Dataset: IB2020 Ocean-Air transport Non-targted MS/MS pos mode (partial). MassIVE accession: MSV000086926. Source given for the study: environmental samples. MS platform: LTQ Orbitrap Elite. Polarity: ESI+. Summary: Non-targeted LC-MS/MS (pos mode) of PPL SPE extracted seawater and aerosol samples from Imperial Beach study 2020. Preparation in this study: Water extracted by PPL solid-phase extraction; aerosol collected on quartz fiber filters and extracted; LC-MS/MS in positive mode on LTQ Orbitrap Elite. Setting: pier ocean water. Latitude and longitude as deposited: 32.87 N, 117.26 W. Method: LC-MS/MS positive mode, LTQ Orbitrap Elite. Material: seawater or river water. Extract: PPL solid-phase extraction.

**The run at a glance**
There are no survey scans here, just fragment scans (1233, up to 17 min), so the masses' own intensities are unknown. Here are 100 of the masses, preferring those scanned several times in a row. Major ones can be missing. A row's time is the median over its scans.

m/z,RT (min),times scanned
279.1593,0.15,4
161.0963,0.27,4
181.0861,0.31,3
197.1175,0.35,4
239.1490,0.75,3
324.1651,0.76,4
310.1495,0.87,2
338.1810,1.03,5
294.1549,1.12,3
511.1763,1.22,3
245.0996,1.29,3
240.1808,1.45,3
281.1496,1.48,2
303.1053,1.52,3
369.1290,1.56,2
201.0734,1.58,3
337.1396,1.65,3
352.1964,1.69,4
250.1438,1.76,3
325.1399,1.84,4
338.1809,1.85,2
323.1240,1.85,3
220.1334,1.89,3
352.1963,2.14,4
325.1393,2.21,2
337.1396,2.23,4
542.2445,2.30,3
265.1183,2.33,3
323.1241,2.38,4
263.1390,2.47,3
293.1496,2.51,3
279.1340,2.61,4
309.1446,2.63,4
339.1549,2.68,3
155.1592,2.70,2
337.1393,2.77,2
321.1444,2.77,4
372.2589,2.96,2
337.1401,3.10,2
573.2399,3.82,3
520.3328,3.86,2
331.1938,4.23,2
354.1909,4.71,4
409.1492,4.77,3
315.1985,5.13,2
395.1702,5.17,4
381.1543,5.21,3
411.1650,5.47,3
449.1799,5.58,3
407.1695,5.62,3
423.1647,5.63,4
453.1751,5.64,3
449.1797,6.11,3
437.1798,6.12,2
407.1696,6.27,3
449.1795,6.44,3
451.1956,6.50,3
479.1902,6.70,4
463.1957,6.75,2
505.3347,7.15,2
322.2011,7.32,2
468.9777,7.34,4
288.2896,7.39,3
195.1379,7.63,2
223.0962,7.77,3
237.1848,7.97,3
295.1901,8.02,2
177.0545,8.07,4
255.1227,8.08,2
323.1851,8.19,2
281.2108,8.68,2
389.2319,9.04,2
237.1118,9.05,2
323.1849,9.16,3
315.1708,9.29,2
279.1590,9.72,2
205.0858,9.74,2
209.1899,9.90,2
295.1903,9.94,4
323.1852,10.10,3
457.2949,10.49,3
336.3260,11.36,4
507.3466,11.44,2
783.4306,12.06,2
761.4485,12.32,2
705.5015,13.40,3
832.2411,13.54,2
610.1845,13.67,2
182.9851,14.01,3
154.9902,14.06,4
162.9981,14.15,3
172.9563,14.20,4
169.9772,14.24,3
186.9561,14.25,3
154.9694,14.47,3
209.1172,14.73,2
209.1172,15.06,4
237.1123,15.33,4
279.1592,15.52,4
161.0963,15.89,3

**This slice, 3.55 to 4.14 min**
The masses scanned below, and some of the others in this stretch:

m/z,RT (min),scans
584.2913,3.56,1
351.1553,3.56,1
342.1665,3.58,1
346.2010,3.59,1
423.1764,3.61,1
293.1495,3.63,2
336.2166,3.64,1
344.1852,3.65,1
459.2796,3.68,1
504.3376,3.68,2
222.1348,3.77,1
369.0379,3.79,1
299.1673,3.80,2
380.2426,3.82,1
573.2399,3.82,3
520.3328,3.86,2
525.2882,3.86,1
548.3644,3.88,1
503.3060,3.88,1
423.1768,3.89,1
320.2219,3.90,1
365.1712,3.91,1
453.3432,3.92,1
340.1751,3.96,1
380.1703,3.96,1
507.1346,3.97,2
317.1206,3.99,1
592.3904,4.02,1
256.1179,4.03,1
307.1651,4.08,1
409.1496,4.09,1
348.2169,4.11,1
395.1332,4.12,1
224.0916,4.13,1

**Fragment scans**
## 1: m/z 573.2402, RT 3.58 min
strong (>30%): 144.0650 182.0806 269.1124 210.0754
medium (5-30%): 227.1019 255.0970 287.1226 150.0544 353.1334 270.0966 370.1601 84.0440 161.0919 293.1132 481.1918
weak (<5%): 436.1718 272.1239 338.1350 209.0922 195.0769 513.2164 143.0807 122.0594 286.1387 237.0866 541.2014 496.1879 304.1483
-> Ion formula C24H37N4O12+; adduct and structure open. Confidence 0.91.
Assigned peaks:
  m/z 84.0440 C4H6NO+
  m/z 144.0650 C6H10NO3+
  m/z 150.0544 C8H8NO2+
  m/z 161.0919 C6H13N2O3+
  m/z 182.0806 C9H12NO3+
  m/z 210.0754 C10H12NO4+
  m/z 227.1019 C10H15N2O4+
  m/z 255.0970 C11H15N2O5+
  m/z 269.1124 C12H17N2O5+
  m/z 270.0966 C12H16NO6+
  m/z 272.1239 C11H18N3O5+
  m/z 287.1226 C12H19N2O6+
  m/z 353.1334 C16H21N2O7+
  m/z 370.1601 C16H24N3O7+
  m/z 481.1918 C21H29N4O9+ (C3H8O3 lost)

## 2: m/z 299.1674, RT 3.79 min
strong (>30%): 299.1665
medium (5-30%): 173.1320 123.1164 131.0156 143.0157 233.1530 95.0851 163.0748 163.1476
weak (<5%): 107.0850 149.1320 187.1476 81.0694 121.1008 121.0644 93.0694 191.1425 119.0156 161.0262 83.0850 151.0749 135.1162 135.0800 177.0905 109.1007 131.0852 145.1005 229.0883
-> Best ion formula, uncertain: C16H27O3S+. Confidence 0.75.
Assigned peaks:
  m/z 81.0694 C6H9+
  m/z 83.0850 C6H11+
  m/z 93.0694 C7H9+
  m/z 95.0851 C7H11+
  m/z 107.0850 C8H11+
  m/z 109.1007 C8H13+
  m/z 119.0156 C4H7O2S+
  m/z 121.0644 C8H9O+
  m/z 121.1008 C9H13+
  m/z 123.1164 C9H15+
  m/z 131.0156 C5H7O2S+
  m/z 131.0852 C10H11+
  m/z 135.0800 C9H11O+
  m/z 135.1162 C10H15+
  m/z 143.0157 C6H7O2S+
  m/z 145.1005 C11H13+
  m/z 149.1320 C11H17+
  m/z 151.0749 C9H11O2+
  m/z 161.0262 C6H9O3S+
  m/z 163.0748 C10H11O2+
  m/z 163.1476 C12H19+
  m/z 173.1320 C13H17+
  m/z 177.0905 C11H13O2+
  m/z 187.1476 C14H19+
  m/z 191.1425 C13H19O+
  m/z 229.0883 C11H17O3S+ (C5H10 lost)
  m/z 233.1530 C15H21O2+
  m/z 299.1665 C16H27O3S+ (precursor)

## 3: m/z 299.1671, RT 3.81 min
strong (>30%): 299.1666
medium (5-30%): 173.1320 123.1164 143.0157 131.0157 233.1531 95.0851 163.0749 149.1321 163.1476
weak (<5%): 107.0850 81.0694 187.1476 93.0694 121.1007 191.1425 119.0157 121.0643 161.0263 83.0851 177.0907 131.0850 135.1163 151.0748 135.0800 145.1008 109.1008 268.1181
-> Best ion formula, uncertain: C16H27O3S+. Confidence 0.75.
Assigned peaks:
  m/z 81.0694 C6H9+
  m/z 83.0851 C6H11+
  m/z 93.0694 C7H9+
  m/z 95.0851 C7H11+
  m/z 107.0850 C8H11+
  m/z 109.1008 C8H13+
  m/z 119.0157 C4H7O2S+
  m/z 121.0643 C8H9O+
  m/z 121.1007 C9H13+
  m/z 123.1164 C9H15+
  m/z 131.0157 C5H7O2S+
  m/z 131.0850 C10H11+
  m/z 135.0800 C9H11O+
  m/z 135.1163 C10H15+
  m/z 143.0157 C6H7O2S+
  m/z 145.1008 C11H13+
  m/z 149.1321 C11H17+
  m/z 151.0748 C9H11O2+
  m/z 161.0263 C6H9O3S+
  m/z 163.0749 C10H11O2+
  m/z 163.1476 C12H19+
  m/z 173.1320 C13H17+
  m/z 177.0907 C11H13O2+
  m/z 187.1476 C14H19+
  m/z 191.1425 C13H19O+
  m/z 233.1531 C15H21O2+
  m/z 299.1666 C16H27O3S+ (precursor)

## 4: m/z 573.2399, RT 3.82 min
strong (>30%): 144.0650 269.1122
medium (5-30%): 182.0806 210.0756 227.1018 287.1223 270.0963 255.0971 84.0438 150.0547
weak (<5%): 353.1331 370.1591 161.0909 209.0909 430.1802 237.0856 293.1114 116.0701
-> Ion formula C24H37N4O12+; adduct and structure open. Confidence 0.91.
Assigned peaks:
  m/z 84.0438 C4H6NO+
  m/z 144.0650 C6H10NO3+
  m/z 150.0547 C8H8NO2+
  m/z 182.0806 C9H12NO3+
  m/z 210.0756 C10H12NO4+
  m/z 227.1018 C10H15N2O4+
  m/z 255.0971 C11H15N2O5+
  m/z 269.1122 C12H17N2O5+
  m/z 270.0963 C12H16NO6+
  m/z 287.1223 C12H19N2O6+
  m/z 353.1331 C16H21N2O7+

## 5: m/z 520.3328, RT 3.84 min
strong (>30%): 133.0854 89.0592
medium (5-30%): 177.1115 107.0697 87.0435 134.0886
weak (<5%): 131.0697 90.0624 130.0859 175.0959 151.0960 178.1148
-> C22H46O12, seen as [M+NH4]+. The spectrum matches undecaethylene glycol, OCCOCCOCCOCCOCCOCCOCCOCCOCCOCCOCCO (MSI level 2).
Assigned peaks:
  m/z 87.0435 C4H7O2+
  m/z 89.0592 C4H9O2+ (piece *CCOCCO)
  m/z 131.0697 C6H11O3+
  m/z 133.0854 C6H13O3+ (piece *CCOCCOCCO)
  m/z 175.0959 C8H15O4+
  m/z 177.1115 C8H17O4+ (piece *CCOCCOCCOCCO)

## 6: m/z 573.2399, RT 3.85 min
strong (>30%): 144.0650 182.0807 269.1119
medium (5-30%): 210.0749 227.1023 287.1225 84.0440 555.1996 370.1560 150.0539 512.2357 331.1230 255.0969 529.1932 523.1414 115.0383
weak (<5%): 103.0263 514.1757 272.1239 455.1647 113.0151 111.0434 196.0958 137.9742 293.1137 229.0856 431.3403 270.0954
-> Best ion formula, uncertain: C24H37N4O12+. Confidence 0.90. Class: Carboxylic acids and derivatives. This scan alone may not settle the call.
Assigned peaks:
  m/z 84.0440 C4H6NO+
  m/z 111.0434 C6H7O2+
  m/z 115.0383 C5H7O3+
  m/z 144.0650 C6H10NO3+
  m/z 150.0539 C8H8NO2+
  m/z 182.0807 C9H12NO3+
  m/z 196.0958 C10H14NO3+
  m/z 210.0749 C10H12NO4+
  m/z 227.1023 C10H15N2O4+
  m/z 229.0856 C14H13O3+
  m/z 255.0969 C11H15N2O5+
  m/z 269.1119 C12H17N2O5+
  m/z 270.0954 C12H16NO6+
  m/z 272.1239 C11H18N3O5+
  m/z 287.1225 C12H19N2O6+
  m/z 455.1647 C20H27N2O10+

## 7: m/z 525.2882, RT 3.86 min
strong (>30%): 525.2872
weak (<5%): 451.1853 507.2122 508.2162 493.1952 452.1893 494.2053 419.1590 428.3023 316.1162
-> Appears at about the same time as scan 5, and the two masses fit one molecule, C22H46O12, as [M+NH4]+ there and [M+Na]+ here. That would make the ion C22H46NaO12+.

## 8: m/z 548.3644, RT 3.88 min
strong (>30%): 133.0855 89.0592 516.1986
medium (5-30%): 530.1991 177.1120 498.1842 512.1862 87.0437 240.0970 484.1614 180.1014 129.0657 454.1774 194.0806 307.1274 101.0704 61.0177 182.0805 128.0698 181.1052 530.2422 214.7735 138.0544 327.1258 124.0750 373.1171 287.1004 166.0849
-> Ion C24H54NO12+, likely [M+NH4]+ of C24H50O12; structure open. This scan alone may not settle the call. Confidence 0.88.
Possible structures for C24H50O12 [M+NH4]+ (probability):
  CCOCCOCCOCCOCCOCCOCCOCCOCCOCCOCCOCCO (in silico): 0.12
  something else: 0.88
Assigned peaks:
  m/z 87.0437 C4H7O2+
  m/z 89.0592 C4H9O2+
  m/z 133.0855 C6H13O3+
  m/z 166.0849 C9H12NO2+
  m/z 177.1120 C8H17O4+
  m/z 180.1014 C10H14NO2+
  m/z 182.0805 C9H12NO3+
  m/z 194.0806 C10H12NO3+

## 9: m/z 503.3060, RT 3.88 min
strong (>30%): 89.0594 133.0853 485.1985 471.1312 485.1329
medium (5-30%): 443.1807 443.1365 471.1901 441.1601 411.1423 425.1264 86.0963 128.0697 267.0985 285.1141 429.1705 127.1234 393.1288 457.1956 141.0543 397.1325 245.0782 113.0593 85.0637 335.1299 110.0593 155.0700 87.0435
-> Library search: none. Formula: undetermined. Fragments with one fitting formula: 155.0700 C8H11O3+, 141.0543 C7H9O3+, 133.0853 C6H13O3+, 128.0697 C6H10NO2+, 113.0593 C6H9O2+, 110.0593 C6H8NO+, 89.0594 C4H9O2+, 87.0435 C4H7O2+, 86.0963 C5H12N+.

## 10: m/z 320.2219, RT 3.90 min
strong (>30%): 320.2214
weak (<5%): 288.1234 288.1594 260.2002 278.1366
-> Best ion formula, uncertain: C19H30NO3+.

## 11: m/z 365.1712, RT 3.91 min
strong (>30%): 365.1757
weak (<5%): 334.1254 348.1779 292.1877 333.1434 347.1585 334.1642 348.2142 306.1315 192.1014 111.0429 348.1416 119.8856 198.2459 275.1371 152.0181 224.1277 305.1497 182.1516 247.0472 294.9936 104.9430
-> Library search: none. Formula: undetermined. Neutral losses: H2O to 347.1585, CH4O to 333.1434, C2H4O2 to 305.1497.

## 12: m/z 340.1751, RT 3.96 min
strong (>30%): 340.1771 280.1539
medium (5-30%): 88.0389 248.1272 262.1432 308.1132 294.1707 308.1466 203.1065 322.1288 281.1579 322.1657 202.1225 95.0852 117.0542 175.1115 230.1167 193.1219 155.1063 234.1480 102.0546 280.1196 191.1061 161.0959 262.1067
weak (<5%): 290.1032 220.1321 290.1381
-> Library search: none. Tentative formulas, best first: C17H26NO6+ 0.84. Top candidate: [M+H]+ of C17H25NO6. If C17H26NO6+: assigned product ions: 290.1381 C16H20NO4+, 280.1539 C15H22NO4+, 262.1432 C15H20NO3+, 262.1067 C14H16NO4+, 248.1272 C14H18NO3+, 234.1480 C14H20NO2+, 230.1167 C14H16NO2+, 220.1321 C13H18NO2+, 203.1065 C13H15O2+, 202.1225 C13H16NO+, 193.1219 C12H17O2+, 191.1061 C12H15O2+, 175.1115 C12H15O+, 161.0959 C11H13O+, 155.1063 C9H15O2+, 117.0542 C5H9O3+, 102.0546 C4H8NO2+, 95.0852 C7H11+, 88.0389 C3H6NO2+. Neutral losses: C2H4O2 to 280.1539.

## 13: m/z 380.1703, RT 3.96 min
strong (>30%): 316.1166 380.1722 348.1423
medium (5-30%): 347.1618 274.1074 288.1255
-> Best ion formula, uncertain: C19H26NO7+. Confidence 0.57.
Assigned peaks:
  m/z 316.1166 C17H18NO5+
  m/z 348.1423 C18H22NO6+ (CH4O lost)
  m/z 380.1722 C19H26NO7+ (precursor)

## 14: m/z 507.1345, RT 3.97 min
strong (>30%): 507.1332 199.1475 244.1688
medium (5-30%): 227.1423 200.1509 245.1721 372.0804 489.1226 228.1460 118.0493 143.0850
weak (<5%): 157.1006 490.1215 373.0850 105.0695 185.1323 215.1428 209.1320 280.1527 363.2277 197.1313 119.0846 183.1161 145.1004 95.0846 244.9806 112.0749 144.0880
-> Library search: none. Formula: undetermined. Neutral losses: H2O to 489.1226. Fragments with one fitting formula: 157.1006 C12H13+, 143.0850 C11H11+, 118.0493 C4H8NO3+, 105.0695 C8H9+.

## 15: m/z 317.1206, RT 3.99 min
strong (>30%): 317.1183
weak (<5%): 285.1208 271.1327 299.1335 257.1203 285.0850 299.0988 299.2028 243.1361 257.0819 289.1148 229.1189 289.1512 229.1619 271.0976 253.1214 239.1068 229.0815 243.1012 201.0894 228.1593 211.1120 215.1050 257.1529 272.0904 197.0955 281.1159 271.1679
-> Likely calcium adduct ion: CaC12H25N2O3S+. Confidence 0.54.

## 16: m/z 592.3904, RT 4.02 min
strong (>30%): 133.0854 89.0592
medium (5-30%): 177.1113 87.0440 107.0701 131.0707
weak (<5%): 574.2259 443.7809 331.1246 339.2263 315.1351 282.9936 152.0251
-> Ion C26H58NO13+, likely [M+NH4]+ of C26H54O13; structure open. Confidence 0.81.
Possible structures for C26H54O13 [M+NH4]+ (probability):
  CCOCCOCCOCCOCCOCCOCCOCCOCCOCCOCCOCCOCCO: 0.16
  OCCOCCOCCOCCOCCOCCCCOCCOCCOCCOCCOCCOCCO: 0.09
  something else: 0.75
Assigned peaks:
  m/z 87.0440 C4H7O2+
  m/z 89.0592 C4H9O2+
  m/z 107.0701 C4H11O3+
  m/z 131.0707 C6H11O3+
  m/z 133.0854 C6H13O3+
  m/z 177.1113 C8H17O4+

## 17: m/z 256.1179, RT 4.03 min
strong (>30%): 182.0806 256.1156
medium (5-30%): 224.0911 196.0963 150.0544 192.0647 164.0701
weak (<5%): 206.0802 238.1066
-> Ion formula C12H18NO5+; adduct and structure open. Confidence 1.00.
Assigned peaks:
  m/z 150.0544 C8H8NO2+
  m/z 164.0701 C9H10NO2+ (C3H8O3 lost)
  m/z 182.0806 C9H12NO3+ (C3H6O2 lost)
  m/z 192.0647 C10H10NO3+
  m/z 196.0963 C10H14NO3+ (C2H4O2 lost)
  m/z 224.0911 C11H14NO4+ (CH4O lost)
  m/z 256.1156 C12H18NO5+ (precursor)

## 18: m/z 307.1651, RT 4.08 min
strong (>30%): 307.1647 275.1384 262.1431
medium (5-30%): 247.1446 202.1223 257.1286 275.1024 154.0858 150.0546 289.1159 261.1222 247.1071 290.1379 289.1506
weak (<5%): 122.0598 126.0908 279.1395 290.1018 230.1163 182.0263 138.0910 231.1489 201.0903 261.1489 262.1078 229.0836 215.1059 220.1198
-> Ion formula C16H23N2O4+; adduct and structure open. Confidence 0.98.
Assigned peaks:
  m/z 122.0598 C7H8NO+
  m/z 126.0908 C7H12NO+
  m/z 138.0910 C8H12NO+
  m/z 150.0546 C8H8NO2+
  m/z 154.0858 C8H12NO2+
  m/z 202.1223 C13H16NO+
  m/z 230.1163 C14H16NO2+ (C2H7NO2 lost)
  m/z 247.1071 C13H15N2O3+ (C3H8O lost)
  m/z 261.1222 C14H17N2O3+ (C2H6O lost)
  m/z 262.1431 C15H20NO3+ (CH3NO lost)
  m/z 275.1384 C15H19N2O3+ (CH4O lost)
  m/z 290.1379 C16H20NO4+ (NH3 lost)
  m/z 307.1647 C16H23N2O4+ (precursor)

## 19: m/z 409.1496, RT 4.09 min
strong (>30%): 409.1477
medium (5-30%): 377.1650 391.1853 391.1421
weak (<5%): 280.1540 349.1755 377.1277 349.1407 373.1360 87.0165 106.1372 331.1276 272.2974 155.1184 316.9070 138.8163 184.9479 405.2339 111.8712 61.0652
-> Ion formula C20H25O9+; adduct and structure open. This scan alone may not settle the call.

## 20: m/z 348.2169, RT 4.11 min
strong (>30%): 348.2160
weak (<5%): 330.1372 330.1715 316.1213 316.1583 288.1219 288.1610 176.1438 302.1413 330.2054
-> Best ion formula, uncertain: C20H30NO4+. This scan alone may not settle the call.

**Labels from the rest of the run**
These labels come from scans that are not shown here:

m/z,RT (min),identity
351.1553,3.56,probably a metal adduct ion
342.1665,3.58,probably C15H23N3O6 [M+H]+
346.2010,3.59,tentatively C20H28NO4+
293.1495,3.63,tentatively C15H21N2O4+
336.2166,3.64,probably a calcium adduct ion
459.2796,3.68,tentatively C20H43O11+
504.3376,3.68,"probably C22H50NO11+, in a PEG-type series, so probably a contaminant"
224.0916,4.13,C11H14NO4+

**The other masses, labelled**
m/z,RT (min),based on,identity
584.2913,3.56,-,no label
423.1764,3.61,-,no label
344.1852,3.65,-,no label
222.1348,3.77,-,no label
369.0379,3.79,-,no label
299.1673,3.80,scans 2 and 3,tentatively C16H27O3S+
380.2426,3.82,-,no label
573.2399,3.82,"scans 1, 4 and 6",C24H37N4O12+
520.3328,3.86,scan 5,"putatively undecaethylene glycol, C22H46O12 [M+NH4]+, usually a lab contaminant"
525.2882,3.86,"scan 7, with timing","probably [M+Na]+ of the molecule that gives 520.3328 (putatively undecaethylene glycol), usually a lab contaminant"
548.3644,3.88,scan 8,"probably C24H50O12 [M+NH4]+, in a PEG-type series, so probably a contaminant"
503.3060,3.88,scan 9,no label
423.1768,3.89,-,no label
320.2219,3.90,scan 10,tentatively C19H30NO3+
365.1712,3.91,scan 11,no label
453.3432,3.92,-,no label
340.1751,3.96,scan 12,no label
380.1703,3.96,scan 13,tentatively C19H26NO7+
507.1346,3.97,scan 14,no label
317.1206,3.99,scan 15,probably a calcium adduct ion
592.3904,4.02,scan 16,"probably C26H54O13 [M+NH4]+, in a PEG-type series, so probably a contaminant"
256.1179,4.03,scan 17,C12H18NO5+
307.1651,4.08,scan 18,C16H23N2O4+
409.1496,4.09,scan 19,probably C20H25O9+
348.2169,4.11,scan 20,tentatively C20H30NO4+
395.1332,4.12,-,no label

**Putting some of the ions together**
- At 3.86 min, 2 masses probably come from one molecule, putatively undecaethylene glycol (C22H46O12), usually a lab contaminant: 520.3328 [M+NH4]+ and 525.2882 [M+Na]+.